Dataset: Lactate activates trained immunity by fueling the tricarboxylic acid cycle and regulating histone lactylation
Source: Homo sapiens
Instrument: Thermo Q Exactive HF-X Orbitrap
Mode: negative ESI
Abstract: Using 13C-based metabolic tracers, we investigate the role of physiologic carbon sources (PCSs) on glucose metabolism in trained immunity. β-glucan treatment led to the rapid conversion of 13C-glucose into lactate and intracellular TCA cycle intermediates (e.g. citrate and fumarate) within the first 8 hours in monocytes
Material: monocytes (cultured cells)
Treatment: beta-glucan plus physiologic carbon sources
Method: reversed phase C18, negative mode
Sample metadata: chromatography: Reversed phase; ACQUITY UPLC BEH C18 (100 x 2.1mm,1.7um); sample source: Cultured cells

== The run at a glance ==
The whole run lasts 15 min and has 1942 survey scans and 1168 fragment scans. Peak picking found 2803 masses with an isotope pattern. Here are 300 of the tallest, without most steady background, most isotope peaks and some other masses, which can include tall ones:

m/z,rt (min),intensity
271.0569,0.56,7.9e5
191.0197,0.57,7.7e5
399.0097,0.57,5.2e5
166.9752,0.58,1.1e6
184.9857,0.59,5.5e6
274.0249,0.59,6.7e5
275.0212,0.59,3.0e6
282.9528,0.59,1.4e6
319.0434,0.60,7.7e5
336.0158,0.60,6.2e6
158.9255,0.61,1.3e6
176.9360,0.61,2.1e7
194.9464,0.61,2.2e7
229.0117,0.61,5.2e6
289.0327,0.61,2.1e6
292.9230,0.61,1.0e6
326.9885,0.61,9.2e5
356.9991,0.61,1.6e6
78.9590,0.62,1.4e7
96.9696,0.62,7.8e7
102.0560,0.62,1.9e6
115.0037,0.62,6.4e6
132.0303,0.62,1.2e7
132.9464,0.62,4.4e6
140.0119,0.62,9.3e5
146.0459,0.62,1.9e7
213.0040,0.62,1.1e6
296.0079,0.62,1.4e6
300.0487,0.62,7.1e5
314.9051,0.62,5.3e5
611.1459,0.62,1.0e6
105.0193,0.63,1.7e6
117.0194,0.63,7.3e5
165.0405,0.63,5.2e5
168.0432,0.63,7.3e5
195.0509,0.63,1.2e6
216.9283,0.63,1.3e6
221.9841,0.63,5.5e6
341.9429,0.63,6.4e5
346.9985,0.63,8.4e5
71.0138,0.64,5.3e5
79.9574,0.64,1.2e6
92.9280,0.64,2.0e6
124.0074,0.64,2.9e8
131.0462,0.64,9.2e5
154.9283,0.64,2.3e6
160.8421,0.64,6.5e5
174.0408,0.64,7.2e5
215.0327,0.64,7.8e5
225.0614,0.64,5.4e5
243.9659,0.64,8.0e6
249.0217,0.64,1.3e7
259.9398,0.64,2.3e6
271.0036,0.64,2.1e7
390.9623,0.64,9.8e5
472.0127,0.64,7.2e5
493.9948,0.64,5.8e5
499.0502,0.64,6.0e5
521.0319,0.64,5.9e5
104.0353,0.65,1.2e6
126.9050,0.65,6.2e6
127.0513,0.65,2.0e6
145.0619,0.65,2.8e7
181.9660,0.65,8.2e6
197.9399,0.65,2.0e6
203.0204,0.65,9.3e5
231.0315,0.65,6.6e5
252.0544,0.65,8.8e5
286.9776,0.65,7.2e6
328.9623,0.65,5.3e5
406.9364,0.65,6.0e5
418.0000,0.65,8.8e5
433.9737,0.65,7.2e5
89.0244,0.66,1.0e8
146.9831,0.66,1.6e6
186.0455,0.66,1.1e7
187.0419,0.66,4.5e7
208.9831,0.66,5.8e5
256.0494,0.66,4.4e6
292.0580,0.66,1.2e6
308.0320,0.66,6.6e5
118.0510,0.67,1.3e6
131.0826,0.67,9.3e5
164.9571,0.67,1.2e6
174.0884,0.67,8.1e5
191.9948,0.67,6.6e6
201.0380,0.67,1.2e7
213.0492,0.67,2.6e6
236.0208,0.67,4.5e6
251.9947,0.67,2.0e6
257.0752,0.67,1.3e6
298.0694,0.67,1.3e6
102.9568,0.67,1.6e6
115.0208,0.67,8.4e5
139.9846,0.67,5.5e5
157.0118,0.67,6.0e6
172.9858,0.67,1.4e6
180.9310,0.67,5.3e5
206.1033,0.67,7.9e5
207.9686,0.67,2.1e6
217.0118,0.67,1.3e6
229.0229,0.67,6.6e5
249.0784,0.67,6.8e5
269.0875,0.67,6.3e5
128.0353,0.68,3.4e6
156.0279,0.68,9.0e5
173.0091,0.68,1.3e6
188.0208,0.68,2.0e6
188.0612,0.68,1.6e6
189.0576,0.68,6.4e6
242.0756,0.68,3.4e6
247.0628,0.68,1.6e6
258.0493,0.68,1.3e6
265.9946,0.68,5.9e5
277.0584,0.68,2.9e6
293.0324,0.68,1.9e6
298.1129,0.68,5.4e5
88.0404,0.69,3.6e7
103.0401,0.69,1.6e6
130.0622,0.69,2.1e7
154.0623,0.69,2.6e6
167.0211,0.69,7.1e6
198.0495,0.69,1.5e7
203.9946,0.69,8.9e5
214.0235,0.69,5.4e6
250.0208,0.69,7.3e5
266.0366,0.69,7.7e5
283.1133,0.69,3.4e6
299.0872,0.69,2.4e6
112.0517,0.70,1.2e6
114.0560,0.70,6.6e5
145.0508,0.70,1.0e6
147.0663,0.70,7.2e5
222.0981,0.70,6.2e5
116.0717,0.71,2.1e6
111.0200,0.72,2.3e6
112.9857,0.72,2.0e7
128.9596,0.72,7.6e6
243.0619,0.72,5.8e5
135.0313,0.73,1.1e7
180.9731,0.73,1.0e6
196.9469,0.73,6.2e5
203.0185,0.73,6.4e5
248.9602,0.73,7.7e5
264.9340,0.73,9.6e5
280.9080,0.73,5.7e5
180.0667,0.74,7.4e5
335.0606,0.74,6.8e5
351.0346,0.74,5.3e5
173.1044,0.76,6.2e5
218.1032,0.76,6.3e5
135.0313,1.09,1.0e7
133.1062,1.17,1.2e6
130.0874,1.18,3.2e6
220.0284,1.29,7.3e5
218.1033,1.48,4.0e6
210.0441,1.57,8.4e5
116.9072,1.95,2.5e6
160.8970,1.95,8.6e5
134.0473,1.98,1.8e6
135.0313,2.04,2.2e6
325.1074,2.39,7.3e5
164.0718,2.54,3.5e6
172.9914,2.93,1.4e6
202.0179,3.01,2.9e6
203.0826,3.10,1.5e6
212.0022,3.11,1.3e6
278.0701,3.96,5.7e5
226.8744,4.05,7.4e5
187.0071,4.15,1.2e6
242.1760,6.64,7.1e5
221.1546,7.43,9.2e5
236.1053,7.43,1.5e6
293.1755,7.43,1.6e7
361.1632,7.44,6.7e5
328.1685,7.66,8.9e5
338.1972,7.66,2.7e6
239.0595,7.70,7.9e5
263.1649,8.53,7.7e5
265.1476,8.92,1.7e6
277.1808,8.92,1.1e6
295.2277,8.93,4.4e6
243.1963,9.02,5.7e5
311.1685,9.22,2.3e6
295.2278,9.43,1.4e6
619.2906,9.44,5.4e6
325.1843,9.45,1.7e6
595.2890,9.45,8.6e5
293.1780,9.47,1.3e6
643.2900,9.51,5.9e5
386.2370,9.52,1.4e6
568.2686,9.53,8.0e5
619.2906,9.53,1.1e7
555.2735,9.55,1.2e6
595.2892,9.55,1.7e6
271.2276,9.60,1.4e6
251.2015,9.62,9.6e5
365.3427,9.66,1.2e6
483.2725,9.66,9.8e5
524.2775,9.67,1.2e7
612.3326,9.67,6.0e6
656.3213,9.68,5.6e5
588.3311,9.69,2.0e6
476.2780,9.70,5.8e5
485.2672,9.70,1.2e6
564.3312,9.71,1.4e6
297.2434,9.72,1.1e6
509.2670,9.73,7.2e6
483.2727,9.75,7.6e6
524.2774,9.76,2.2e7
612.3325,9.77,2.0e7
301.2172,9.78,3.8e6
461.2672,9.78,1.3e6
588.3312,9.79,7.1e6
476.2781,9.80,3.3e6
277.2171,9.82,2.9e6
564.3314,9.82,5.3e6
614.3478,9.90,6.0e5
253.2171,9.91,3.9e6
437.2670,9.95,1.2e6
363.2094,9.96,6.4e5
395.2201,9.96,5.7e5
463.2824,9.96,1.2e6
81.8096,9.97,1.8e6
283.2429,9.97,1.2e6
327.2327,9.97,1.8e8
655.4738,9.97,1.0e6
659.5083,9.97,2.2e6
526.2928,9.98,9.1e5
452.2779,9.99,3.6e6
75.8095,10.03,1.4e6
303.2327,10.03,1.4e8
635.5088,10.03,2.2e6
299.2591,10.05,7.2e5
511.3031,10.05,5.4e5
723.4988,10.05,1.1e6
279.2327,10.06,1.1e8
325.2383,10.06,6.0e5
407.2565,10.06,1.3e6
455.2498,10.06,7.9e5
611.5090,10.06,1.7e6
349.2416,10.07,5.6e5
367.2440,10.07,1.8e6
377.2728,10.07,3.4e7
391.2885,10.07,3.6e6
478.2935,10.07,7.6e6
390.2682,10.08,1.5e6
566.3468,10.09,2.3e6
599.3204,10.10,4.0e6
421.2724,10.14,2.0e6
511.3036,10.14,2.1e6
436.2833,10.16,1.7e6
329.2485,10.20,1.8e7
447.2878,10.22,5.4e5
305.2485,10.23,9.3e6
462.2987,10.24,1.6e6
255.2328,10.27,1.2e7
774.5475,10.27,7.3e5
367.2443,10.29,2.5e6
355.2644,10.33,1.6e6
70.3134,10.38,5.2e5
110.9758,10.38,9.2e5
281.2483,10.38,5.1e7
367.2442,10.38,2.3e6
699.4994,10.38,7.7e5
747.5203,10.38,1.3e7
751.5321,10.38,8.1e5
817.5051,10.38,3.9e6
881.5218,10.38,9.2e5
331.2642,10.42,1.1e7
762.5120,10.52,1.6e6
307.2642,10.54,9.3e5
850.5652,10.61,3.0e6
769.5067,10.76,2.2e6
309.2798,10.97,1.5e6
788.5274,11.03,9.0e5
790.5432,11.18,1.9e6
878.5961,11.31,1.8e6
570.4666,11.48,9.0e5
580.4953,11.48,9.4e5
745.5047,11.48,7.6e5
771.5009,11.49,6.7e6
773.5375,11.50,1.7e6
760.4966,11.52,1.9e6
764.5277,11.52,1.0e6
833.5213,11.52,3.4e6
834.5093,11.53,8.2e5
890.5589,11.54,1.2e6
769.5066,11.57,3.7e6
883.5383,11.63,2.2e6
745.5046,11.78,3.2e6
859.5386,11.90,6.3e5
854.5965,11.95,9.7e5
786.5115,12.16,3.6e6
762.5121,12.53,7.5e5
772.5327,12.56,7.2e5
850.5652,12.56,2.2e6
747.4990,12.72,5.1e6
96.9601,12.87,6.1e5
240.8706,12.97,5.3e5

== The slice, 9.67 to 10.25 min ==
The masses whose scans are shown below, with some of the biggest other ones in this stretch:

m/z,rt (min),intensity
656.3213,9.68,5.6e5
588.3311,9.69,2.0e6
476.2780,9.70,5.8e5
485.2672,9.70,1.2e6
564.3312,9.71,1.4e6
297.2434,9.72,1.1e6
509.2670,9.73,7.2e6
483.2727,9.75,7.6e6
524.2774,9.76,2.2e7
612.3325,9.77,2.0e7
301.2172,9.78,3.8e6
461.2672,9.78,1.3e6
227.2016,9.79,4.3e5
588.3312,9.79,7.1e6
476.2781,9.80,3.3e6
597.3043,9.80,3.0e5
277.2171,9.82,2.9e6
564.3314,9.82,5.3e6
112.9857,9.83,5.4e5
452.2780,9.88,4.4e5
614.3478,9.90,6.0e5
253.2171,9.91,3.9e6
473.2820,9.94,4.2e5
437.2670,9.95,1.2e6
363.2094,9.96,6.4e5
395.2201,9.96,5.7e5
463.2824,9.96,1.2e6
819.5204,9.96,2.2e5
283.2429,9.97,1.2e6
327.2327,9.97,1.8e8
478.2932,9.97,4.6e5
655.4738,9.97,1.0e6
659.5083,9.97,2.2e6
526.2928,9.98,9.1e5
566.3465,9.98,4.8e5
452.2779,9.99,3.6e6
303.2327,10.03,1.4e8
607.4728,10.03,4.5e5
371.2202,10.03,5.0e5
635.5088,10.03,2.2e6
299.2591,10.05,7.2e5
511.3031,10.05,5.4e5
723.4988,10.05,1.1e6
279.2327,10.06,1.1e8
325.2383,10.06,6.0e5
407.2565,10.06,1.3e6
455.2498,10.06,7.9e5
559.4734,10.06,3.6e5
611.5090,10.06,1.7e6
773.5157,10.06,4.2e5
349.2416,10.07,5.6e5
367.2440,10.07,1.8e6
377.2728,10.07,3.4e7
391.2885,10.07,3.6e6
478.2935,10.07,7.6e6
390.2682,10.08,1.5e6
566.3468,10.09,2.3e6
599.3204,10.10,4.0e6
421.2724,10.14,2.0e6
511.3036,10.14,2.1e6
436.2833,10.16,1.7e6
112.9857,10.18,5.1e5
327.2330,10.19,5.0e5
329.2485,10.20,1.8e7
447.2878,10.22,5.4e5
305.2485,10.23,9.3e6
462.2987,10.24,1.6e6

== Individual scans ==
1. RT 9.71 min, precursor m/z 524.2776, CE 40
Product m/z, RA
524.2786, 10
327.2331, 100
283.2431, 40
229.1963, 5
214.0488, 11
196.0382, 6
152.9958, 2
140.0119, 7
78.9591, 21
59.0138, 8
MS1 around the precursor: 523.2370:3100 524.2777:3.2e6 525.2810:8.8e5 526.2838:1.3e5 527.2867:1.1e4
[M-H]- of LPE 22:6, C27H44NO7P (rule-based lipid annotation).
Assigned peaks:
  59.0138: C2H3O2-
  78.9591: O3P-
  140.0119: C2H7NO4P-
  229.1963: C17H25-
  283.2431: C21H31-
  524.2786: precursor

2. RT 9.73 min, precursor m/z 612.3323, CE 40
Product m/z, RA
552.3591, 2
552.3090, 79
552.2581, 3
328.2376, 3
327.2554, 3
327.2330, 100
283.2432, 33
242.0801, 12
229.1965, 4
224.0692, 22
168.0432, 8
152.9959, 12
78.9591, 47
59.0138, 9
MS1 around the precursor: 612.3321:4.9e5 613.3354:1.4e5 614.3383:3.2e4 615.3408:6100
LPC 22:6, C30H50NO7P, [M+HCOO]-; lysophosphatidylcholine by its class-specific fragments.
Assigned peaks:
  59.0138: C2H3O2-
  78.9591: O3P-
  152.9959: C3H6O5P-
  168.0432: C4H11NO4P-
  229.1965: C17H25-
  283.2432: C21H31-
  552.3090: C29H47NO7P-

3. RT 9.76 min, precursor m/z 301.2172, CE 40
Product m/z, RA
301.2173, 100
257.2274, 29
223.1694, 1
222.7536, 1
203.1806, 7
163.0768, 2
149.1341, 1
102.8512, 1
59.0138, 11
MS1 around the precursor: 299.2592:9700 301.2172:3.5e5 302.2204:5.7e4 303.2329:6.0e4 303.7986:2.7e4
[M-H]- of FA 20:5, C20H30O2. Confidence 0.91.
Assigned peaks:
  59.0138: C2H3O2-
  149.1341: C11H17-
  163.0768: C10H11O2-
  203.1806: C15H23-
  223.1694: C14H23O2-
  257.2274: C19H29-
  301.2173: precursor

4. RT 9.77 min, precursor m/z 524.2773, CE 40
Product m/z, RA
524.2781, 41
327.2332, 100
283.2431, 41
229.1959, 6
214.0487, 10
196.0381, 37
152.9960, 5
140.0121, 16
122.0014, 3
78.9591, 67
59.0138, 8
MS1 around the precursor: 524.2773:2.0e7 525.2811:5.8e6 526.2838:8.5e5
[M-H]- of LPE 22:6, C27H44NO7P (rule-based lipid annotation).
Assigned peaks:
  59.0138: C2H3O2-
  78.9591: O3P-
  140.0121: C2H7NO4P-
  152.9960: C3H6O5P-
  229.1959: C17H25-
  283.2431: C21H31-
  524.2781: precursor

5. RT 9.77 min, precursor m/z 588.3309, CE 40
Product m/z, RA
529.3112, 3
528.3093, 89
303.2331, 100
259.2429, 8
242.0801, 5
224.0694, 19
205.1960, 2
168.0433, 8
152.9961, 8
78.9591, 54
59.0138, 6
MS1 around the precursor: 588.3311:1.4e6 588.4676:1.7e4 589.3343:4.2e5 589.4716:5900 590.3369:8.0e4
Lipid: LPC 20:4 (C28H50NO7P, [M+HCOO]-).
Assigned peaks:
  59.0138: C2H3O2-
  78.9591: O3P-
  152.9961: C3H6O5P-
  168.0433: C4H11NO4P-
  259.2429: C19H31-
  303.2331: C20H31O2-
  528.3093: C27H47NO7P-

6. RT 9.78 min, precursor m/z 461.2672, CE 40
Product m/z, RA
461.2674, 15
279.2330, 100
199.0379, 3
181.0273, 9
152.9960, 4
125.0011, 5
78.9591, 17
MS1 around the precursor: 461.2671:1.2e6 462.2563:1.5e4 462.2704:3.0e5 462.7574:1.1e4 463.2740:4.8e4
Ion C23H42O7P-, likely [M-H]- of C23H43O7P; structure open. Confidence 0.99.
Assigned peaks:
  78.9591: O3P-
  125.0011: C2H6O4P-
  152.9960: C3H6O5P-
  181.0273: C5H10O5P-
  279.2330: C18H31O2-
  461.2674: precursor
Candidates for C23H43O7P [M-H]-, with the chance of each:
  0.50 CCCCCC=CCC=CCCCCCCCC(=O)OCC(O)COP(=O)(O)OCC
  0.04 CCCCCC=CCC=CCCCCCCCC(=O)OC(CO)COP(=O)(O)OCC (in silico)
  0.46 other

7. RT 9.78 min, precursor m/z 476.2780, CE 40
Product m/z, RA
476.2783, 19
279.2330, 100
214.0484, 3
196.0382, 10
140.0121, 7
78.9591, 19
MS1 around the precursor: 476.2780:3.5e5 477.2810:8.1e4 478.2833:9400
Lipid: LPE 18:2 (C23H44NO7P, [M-H]-).
Assigned peaks:
  78.9591: O3P-
  140.0121: C2H7NO4P-
  279.2330: C18H31O2-
  476.2783: precursor

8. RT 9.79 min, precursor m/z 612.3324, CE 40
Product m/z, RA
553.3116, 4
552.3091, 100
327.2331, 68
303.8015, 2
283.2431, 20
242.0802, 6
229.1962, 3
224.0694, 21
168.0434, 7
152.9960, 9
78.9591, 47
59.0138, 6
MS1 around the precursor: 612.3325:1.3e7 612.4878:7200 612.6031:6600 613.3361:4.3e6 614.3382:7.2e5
LPC 22:6, C30H50NO7P, [M+HCOO]-; lysophosphatidylcholine by its class-specific fragments.
Assigned peaks:
  59.0138: C2H3O2-
  78.9591: O3P-
  152.9960: C3H6O5P-
  168.0434: C4H11NO4P-
  283.2431: C21H31-
  552.3091: C29H47NO7P-

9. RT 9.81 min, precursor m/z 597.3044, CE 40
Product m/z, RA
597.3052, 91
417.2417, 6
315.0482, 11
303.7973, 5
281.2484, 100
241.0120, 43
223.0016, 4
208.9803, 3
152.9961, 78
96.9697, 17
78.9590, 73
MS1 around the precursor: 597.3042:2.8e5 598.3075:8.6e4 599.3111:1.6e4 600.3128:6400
Fragments are those of a lysophosphatidylinositol. Mass fits LPI 18:1, C27H51O12P, as [M-H]-.
Assigned peaks:
  78.9590: O3P-
  96.9697: H2O4P-
  152.9961: C3H6O5P-
  281.2484: C18H33O2-
  417.2417: C21H38O6P-
  597.3052: precursor

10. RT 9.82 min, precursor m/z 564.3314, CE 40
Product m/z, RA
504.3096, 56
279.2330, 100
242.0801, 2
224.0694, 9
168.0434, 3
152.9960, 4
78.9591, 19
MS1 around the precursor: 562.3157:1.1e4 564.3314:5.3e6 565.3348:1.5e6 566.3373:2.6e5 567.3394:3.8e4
Fragments are those of a lysophosphatidylcholine. Mass fits LPC 18:2, C26H50NO7P, as [M+HCOO]-.
Assigned peaks:
  78.9591: O3P-
  279.2330: C18H31O2-
  504.3096: C25H47NO7P-

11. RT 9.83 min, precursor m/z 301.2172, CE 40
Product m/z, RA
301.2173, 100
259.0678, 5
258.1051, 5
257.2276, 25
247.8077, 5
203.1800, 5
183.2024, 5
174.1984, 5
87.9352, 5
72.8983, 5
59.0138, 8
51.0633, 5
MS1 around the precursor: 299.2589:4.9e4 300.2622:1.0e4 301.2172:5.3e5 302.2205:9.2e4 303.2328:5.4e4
The ion is C20H29O2-. May be an in-source fragment.

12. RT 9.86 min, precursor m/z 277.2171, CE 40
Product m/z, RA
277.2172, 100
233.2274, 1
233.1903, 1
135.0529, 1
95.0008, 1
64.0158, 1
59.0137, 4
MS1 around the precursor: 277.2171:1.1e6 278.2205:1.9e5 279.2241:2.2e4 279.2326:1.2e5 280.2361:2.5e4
Ion C18H29O2-, likely [M-H]- of C18H30O2; structure open. Confidence 0.70.
Assigned peaks:
  59.0137: C2H3O2-
  233.1903: C16H25O-
  233.2274: C17H29-
  277.2172: precursor

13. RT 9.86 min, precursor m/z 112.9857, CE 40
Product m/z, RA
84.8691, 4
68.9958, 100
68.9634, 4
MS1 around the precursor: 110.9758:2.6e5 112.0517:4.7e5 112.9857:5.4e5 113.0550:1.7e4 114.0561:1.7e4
[M-H]- of C2HF3O2; best candidate, uncertain: Trifluoroacetic acid, O=C(O)C(F)(F)F. Confidence 0.56.
Assigned peaks:
  68.9958: CF3-
Candidates for C2HF3O2 [M-H]-, with the chance of each:
  0.56 Trifluoroacetic acid, O=C(O)C(F)(F)F
  0.09 2,2-difluoro-2-hydroxyacetyl fluoride, O=C(F)C(O)(F)F
  0.04 difluoromethyl carbonofluoridate, O=C(F)OC(F)F
  0.31 other

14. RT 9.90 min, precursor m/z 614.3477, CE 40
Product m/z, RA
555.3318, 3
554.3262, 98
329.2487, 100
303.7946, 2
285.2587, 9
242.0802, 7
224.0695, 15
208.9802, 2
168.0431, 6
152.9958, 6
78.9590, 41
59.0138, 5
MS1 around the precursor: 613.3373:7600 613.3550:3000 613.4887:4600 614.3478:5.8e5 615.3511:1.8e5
LPC 22:5, C30H52NO7P, [M+HCOO]-; lysophosphatidylcholine by its class-specific fragments.
Assigned peaks:
  59.0138: C2H3O2-
  78.9590: O3P-
  152.9958: C3H6O5P-
  168.0431: C4H11NO4P-
  285.2587: C21H33-
  329.2487: C22H33O2-
  554.3262: C29H49NO7P-

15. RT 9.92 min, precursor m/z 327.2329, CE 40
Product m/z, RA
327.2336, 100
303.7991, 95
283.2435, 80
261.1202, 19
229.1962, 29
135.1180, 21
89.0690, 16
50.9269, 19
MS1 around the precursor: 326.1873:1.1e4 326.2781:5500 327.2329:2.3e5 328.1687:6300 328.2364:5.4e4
Ion C22H31O2-, likely [M-H]- of C22H32O2; structure open.

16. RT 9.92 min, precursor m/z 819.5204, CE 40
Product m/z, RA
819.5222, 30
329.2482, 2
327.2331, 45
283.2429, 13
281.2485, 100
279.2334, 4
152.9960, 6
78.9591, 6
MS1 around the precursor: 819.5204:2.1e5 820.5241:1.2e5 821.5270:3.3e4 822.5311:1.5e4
Lipid: PG 18:1_22:6 (C46H77O10P, [M-H]-).
Assigned peaks:
  78.9591: O3P-
  152.9960: C3H6O5P-
  279.2334: C18H31O2-
  281.2485: C18H33O2-
  283.2429: C21H31-
  819.5222: precursor

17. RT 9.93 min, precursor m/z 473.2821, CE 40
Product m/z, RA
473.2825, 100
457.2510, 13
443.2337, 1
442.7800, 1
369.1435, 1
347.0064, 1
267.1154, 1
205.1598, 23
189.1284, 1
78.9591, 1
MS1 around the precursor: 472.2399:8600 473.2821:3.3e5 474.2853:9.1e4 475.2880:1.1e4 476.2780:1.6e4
Ion C28H42O4P-, likely [M-H]- of C28H43O4P; structure open. Confidence 0.99.
Assigned peaks:
  78.9591: O3P-
  189.1284: C13H17O-
  205.1598: C14H21O-
  267.1154: C14H20O3P-
  457.2510: C27H38O4P-
  473.2825: precursor
Candidates for C28H43O4P [M-H]-, with the chance of each:
  0.44 bis(2,4-ditert-butylphenyl) hydrogen phosphate, CC(C)(C)c1ccc(OP(=O)(O)Oc2ccc(C(C)(C)C)cc2C(C)(C)C)c(C(C)(C)C)c1
  0.11 bis(3,5-ditert-butyl-4-hydroxyphenyl)phosphinic acid, CC(C)(C)c1cc(P(=O)(O)c2cc(C(C)(C)C)c(O)c(C(C)(C)C)c2)cc(C(C)(C)C)c1O
  0.04 bis(3,5-ditert-butylphenyl) hydrogen phosphate, CC(C)(C)c1cc(OP(=O)(O)Oc2cc(C(C)(C)C)cc(C(C)(C)C)c2)cc(C(C)(C)C)c1
  0.41 other

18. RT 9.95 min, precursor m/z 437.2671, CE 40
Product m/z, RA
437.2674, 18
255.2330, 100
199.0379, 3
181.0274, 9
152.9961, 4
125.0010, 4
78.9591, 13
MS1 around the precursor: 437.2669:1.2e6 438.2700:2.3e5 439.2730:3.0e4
Ion C21H42O7P-, likely [M-H]- of C21H43O7P; structure open. Confidence 0.99.
Assigned peaks:
  78.9591: O3P-
  181.0274: C5H10O5P-
  255.2330: C16H31O2-
  437.2674: precursor
Candidates for C21H43O7P [M-H]-, with the chance of each:
  0.50 CCCCCCCCCCCCCCCC(=O)OCC(O)COP(=O)(O)OCC
  0.10 CCCCCCCCCCCCCCCC(=O)OCC(O)COP(=O)(OC)OC
  0.04 CCCCCCCCCCCCCCCC(=O)OC(CO)COP(=O)(O)OCC (in silico)
  0.36 other

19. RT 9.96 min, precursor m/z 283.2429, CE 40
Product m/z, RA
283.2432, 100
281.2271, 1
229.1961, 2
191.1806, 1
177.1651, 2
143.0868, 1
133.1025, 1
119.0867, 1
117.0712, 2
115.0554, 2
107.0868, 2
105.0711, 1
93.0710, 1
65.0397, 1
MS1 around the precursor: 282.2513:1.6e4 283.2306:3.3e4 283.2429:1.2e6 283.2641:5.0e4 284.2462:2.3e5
Appears at about the same time as scan 15, which has this ion among its fragments, so it may be a piece broken off in the ion source. From this scan alone: Ion C21H31-, likely [M-H]- of C21H32; structure open. Confidence 0.91.
Assigned peaks:
  65.0397: C5H5-
  93.0710: C7H9-
  105.0711: C8H9-
  107.0868: C8H11-
  115.0554: C9H7-
  117.0712: C9H9-
  119.0867: C9H11-
  133.1025: C10H13-
  143.0868: C11H11-
  177.1651: C13H21-
  191.1806: C14H23-
  229.1961: C17H25-
  283.2432: precursor
Candidates for C21H32 [M-H]-, with the chance of each:
  0.15 pentadeca-1,3-dienylbenzene, CCCCCCCCCCCC=CC=Cc1ccccc1
  0.12 C#CCCCCCC#CCCCCCCCCCCC#C (in silico)
  0.73 other

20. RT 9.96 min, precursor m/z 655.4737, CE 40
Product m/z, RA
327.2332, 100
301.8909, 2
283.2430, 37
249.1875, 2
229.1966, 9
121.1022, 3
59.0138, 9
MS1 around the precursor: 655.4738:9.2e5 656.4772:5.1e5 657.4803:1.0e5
Comes out with scan 15, and the two masses fit one molecule, C22H32O2, as [M-H]- there and [2M-H]- here. So this ion is probably C44H63O4-.
Assigned peaks:
  59.0138: C2H3O2-
  229.1966: C17H25-
  283.2430: C21H31-
  327.2332: C22H31O2-

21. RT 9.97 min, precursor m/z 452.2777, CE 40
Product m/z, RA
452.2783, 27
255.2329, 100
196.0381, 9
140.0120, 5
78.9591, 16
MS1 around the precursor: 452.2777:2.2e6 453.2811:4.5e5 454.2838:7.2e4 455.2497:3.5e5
LPE 16:0, C21H44NO7P, [M-H]-; lysophosphatidylethanolamine by its class-specific fragments.
Assigned peaks:
  78.9591: O3P-
  140.0120: C2H7NO4P-
  255.2329: C16H31O2-
  452.2783: precursor

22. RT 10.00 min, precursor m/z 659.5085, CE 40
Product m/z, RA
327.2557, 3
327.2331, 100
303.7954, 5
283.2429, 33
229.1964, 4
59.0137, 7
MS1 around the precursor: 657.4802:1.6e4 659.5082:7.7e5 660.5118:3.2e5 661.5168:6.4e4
Tentative formulas, best first: C44H67O4- 0.44; C37H71O9- 0.41.

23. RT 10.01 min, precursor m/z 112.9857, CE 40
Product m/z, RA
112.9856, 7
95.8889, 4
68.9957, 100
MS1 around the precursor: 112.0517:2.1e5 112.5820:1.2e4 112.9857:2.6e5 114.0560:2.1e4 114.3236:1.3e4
[M-H]- of C2HF3O2, probably Trifluoroacetic acid, O=C(O)C(F)(F)F. A better scan would help confirm this. Confidence 0.78.
Assigned peaks:
  68.9957: CF3-
  112.9856: precursor
Candidates for C2HF3O2 [M-H]-, with the chance of each:
  0.78 Trifluoroacetic acid, O=C(O)C(F)(F)F
  0.22 other

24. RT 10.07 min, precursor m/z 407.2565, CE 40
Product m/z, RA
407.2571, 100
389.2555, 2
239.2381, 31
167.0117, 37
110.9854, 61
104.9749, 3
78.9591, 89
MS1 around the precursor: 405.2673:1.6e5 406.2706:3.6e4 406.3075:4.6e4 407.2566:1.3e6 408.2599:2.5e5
The ion is C20H40O6P-. A better scan would help confirm this. Confidence 0.93.
Assigned peaks:
  78.9591: O3P-
  110.9854: CH4O4P-
  167.0117: C4H8O5P-
  239.2381: C16H31O-
  407.2571: precursor

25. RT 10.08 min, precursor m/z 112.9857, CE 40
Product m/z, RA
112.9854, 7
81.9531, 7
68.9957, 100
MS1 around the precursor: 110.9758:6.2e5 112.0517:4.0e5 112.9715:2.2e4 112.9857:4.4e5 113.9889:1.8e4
[M-H]- of C2HF3O2; best candidate, uncertain: Trifluoroacetic acid, O=C(O)C(F)(F)F. Confidence 0.53.
Assigned peaks:
  68.9957: CF3-
  112.9854: precursor
Candidates for C2HF3O2 [M-H]-, with the chance of each:
  0.53 Trifluoroacetic acid, O=C(O)C(F)(F)F
  0.47 other

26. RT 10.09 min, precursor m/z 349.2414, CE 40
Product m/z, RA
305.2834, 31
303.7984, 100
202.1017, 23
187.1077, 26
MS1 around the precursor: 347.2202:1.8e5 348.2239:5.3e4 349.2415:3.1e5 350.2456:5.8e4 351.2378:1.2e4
The ion is C21H33O4-. This ion alone may not settle the call. Some main peaks are unassigned, so the spectrum may be mixed.

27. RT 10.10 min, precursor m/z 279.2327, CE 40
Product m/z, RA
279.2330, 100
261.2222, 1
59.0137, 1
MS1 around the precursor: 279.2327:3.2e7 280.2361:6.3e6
Probably FA 18:2, C18H32O2, as [M-H]-. Confidence 0.81.
Assigned peaks:
  59.0137: C2H3O2-
  261.2222: C18H29O-
  279.2330: precursor

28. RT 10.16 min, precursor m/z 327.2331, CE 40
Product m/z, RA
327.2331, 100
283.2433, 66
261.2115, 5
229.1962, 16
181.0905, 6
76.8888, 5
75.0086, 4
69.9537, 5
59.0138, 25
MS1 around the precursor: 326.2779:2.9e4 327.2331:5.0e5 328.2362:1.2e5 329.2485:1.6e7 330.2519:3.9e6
Probably FA 20:3, C20H34O2, as [M+Na-2H]-. This ion alone may not settle the call. Confidence 0.80.
Assigned peaks:
  59.0138: C2H3O2-
  327.2331: precursor

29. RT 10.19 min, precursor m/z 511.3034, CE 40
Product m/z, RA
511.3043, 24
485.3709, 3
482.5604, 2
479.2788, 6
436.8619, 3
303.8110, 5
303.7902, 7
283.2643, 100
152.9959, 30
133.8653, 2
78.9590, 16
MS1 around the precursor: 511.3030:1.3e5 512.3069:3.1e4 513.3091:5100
Tentative formulas, best first: C24H48O9P- 0.41.

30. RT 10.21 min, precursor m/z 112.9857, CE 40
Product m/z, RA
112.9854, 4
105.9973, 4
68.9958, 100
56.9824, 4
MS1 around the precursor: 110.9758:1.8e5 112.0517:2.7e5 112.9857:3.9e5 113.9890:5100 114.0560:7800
[M-H]- of C2HF3O2; best candidate, uncertain: Trifluoroacetic acid, O=C(O)C(F)(F)F. Confidence 0.56.
Assigned peaks:
  68.9958: CF3-
  112.9854: precursor
Candidates for C2HF3O2 [M-H]-, with the chance of each:
  0.56 Trifluoroacetic acid, O=C(O)C(F)(F)F
  0.08 2,2-difluoro-2-hydroxyacetyl fluoride, O=C(F)C(O)(F)F
  0.03 difluoromethyl carbonofluoridate, O=C(F)OC(F)F
  0.33 other

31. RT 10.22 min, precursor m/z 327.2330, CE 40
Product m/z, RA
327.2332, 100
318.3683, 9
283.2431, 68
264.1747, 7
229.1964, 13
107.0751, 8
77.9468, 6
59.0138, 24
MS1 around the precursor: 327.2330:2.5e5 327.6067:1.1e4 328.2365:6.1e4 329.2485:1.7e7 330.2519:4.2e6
Probably FA 20:3, C20H34O2, as [M+Na-2H]-. This ion alone may not settle the call. Confidence 0.86.
Assigned peaks:
  59.0138: C2H3O2-
  327.2332: precursor

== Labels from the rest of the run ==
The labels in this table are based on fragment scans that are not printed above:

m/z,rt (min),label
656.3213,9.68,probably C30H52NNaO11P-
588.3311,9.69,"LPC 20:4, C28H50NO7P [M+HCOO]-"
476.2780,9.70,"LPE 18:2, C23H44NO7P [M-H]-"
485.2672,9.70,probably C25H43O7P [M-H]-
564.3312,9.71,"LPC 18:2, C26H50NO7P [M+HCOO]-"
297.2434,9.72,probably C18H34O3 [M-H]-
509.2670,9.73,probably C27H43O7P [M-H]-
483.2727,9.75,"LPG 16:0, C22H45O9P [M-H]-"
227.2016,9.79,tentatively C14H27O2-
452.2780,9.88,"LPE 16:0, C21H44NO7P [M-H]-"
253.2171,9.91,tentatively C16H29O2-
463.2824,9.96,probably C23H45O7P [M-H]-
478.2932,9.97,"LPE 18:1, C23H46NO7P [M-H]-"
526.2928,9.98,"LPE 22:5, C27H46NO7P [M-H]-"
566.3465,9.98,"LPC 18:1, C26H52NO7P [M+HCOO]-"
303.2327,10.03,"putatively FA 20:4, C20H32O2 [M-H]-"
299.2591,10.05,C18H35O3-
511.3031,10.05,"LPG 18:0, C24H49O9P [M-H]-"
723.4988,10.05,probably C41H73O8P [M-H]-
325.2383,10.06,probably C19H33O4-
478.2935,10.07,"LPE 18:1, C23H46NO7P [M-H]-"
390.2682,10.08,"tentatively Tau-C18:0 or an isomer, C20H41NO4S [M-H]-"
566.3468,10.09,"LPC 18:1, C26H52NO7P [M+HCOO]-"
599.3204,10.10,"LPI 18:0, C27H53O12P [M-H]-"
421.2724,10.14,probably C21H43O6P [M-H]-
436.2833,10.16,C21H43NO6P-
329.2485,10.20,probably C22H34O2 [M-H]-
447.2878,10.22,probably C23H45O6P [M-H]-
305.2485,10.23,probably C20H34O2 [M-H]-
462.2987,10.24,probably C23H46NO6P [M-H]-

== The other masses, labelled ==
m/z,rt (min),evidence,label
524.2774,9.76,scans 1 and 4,"LPE 22:6, C27H44NO7P [M-H]-"
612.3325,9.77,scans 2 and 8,"LPC 22:6, C30H50NO7P [M+HCOO]-"
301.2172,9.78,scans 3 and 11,"FA 20:5, C20H30O2 [M-H]-"
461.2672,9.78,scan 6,probably C23H43O7P [M-H]-
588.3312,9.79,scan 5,"LPC 20:4, C28H50NO7P [M+HCOO]-"
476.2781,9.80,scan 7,"LPE 18:2, C23H44NO7P [M-H]-"
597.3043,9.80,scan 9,"LPI 18:1, C27H51O12P [M-H]-"
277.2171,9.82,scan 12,probably C18H30O2 [M-H]-
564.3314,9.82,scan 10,"LPC 18:2, C26H50NO7P [M+HCOO]-"
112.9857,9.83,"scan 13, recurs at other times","tentatively Trifluoroacetic acid, C2HF3O2 [M-H]-, usually a lab contaminant (perhaps background, or a peak's tail)"
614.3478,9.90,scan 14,"LPC 22:5, C30H52NO7P [M+HCOO]-"
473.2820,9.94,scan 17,probably C28H43O4P [M-H]-
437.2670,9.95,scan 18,probably C21H43O7P [M-H]-
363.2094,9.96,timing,probably [M+Cl]- of the molecule that gives 327.2327 (C22H32O2)
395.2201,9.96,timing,probably [M-H+HCOONa]- of the molecule that gives 327.2327 (C22H32O2)
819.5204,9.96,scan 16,"PG 18:1_22:6 or its isomer BMP, C46H77O10P [M-H]-"
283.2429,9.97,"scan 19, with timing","C21H31-, probably an in-source fragment of the molecule that gives 327.2327 (C22H32O2)"
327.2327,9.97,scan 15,probably C22H32O2 [M-H]-
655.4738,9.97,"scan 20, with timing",probably [2M-H]- of the molecule that gives 327.2327 (C22H32O2)
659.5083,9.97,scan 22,unlabelled
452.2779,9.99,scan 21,"LPE 16:0, C21H44NO7P [M-H]-"
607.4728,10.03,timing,probably [2M-H]- of the molecule that gives 303.2327 (putatively FA 20:4)
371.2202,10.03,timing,probably [M-H+HCOONa]- of the molecule that gives 303.2327 (putatively FA 20:4)
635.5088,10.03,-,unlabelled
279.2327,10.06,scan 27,"likely FA 18:2, C18H32O2 [M-H]-"
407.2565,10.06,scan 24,probably C20H40O6P-
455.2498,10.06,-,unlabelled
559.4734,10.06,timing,probably [2M-H]- of the molecule that gives 279.2327 (likely FA 18:2)
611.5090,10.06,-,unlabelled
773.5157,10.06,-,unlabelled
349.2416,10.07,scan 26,probably C21H33O4- (the spectrum may be mixed)
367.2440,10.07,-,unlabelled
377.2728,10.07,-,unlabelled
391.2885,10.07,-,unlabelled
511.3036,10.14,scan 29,unlabelled
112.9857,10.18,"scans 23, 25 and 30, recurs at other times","likely Trifluoroacetic acid, C2HF3O2 [M-H]-, usually a lab contaminant (perhaps background, or a peak's tail)"
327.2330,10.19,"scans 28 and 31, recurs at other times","likely FA 20:3, C20H34O2 [M+Na-2H]- (perhaps background, or a peak's tail)"

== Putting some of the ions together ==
- At 9.97 min, 5 masses probably come from one molecule, C22H32O2: 327.2327 [M-H]-, 363.2094 [M+Cl]-, 395.2201 [M-H+HCOONa]-, 655.4738 [2M-H]- and 283.2429 fragment.
- At 10.03 min, 3 masses probably come from one molecule, putatively FA 20:4 (C20H32O2): 303.2327 [M-H]-, 371.2202 [M-H+HCOONa]- and 607.4728 [2M-H]-.
- At 10.06 min, 2 masses probably come from one molecule, likely FA 18:2 (C18H32O2): 279.2327 [M-H]- and 559.4734 [2M-H]-.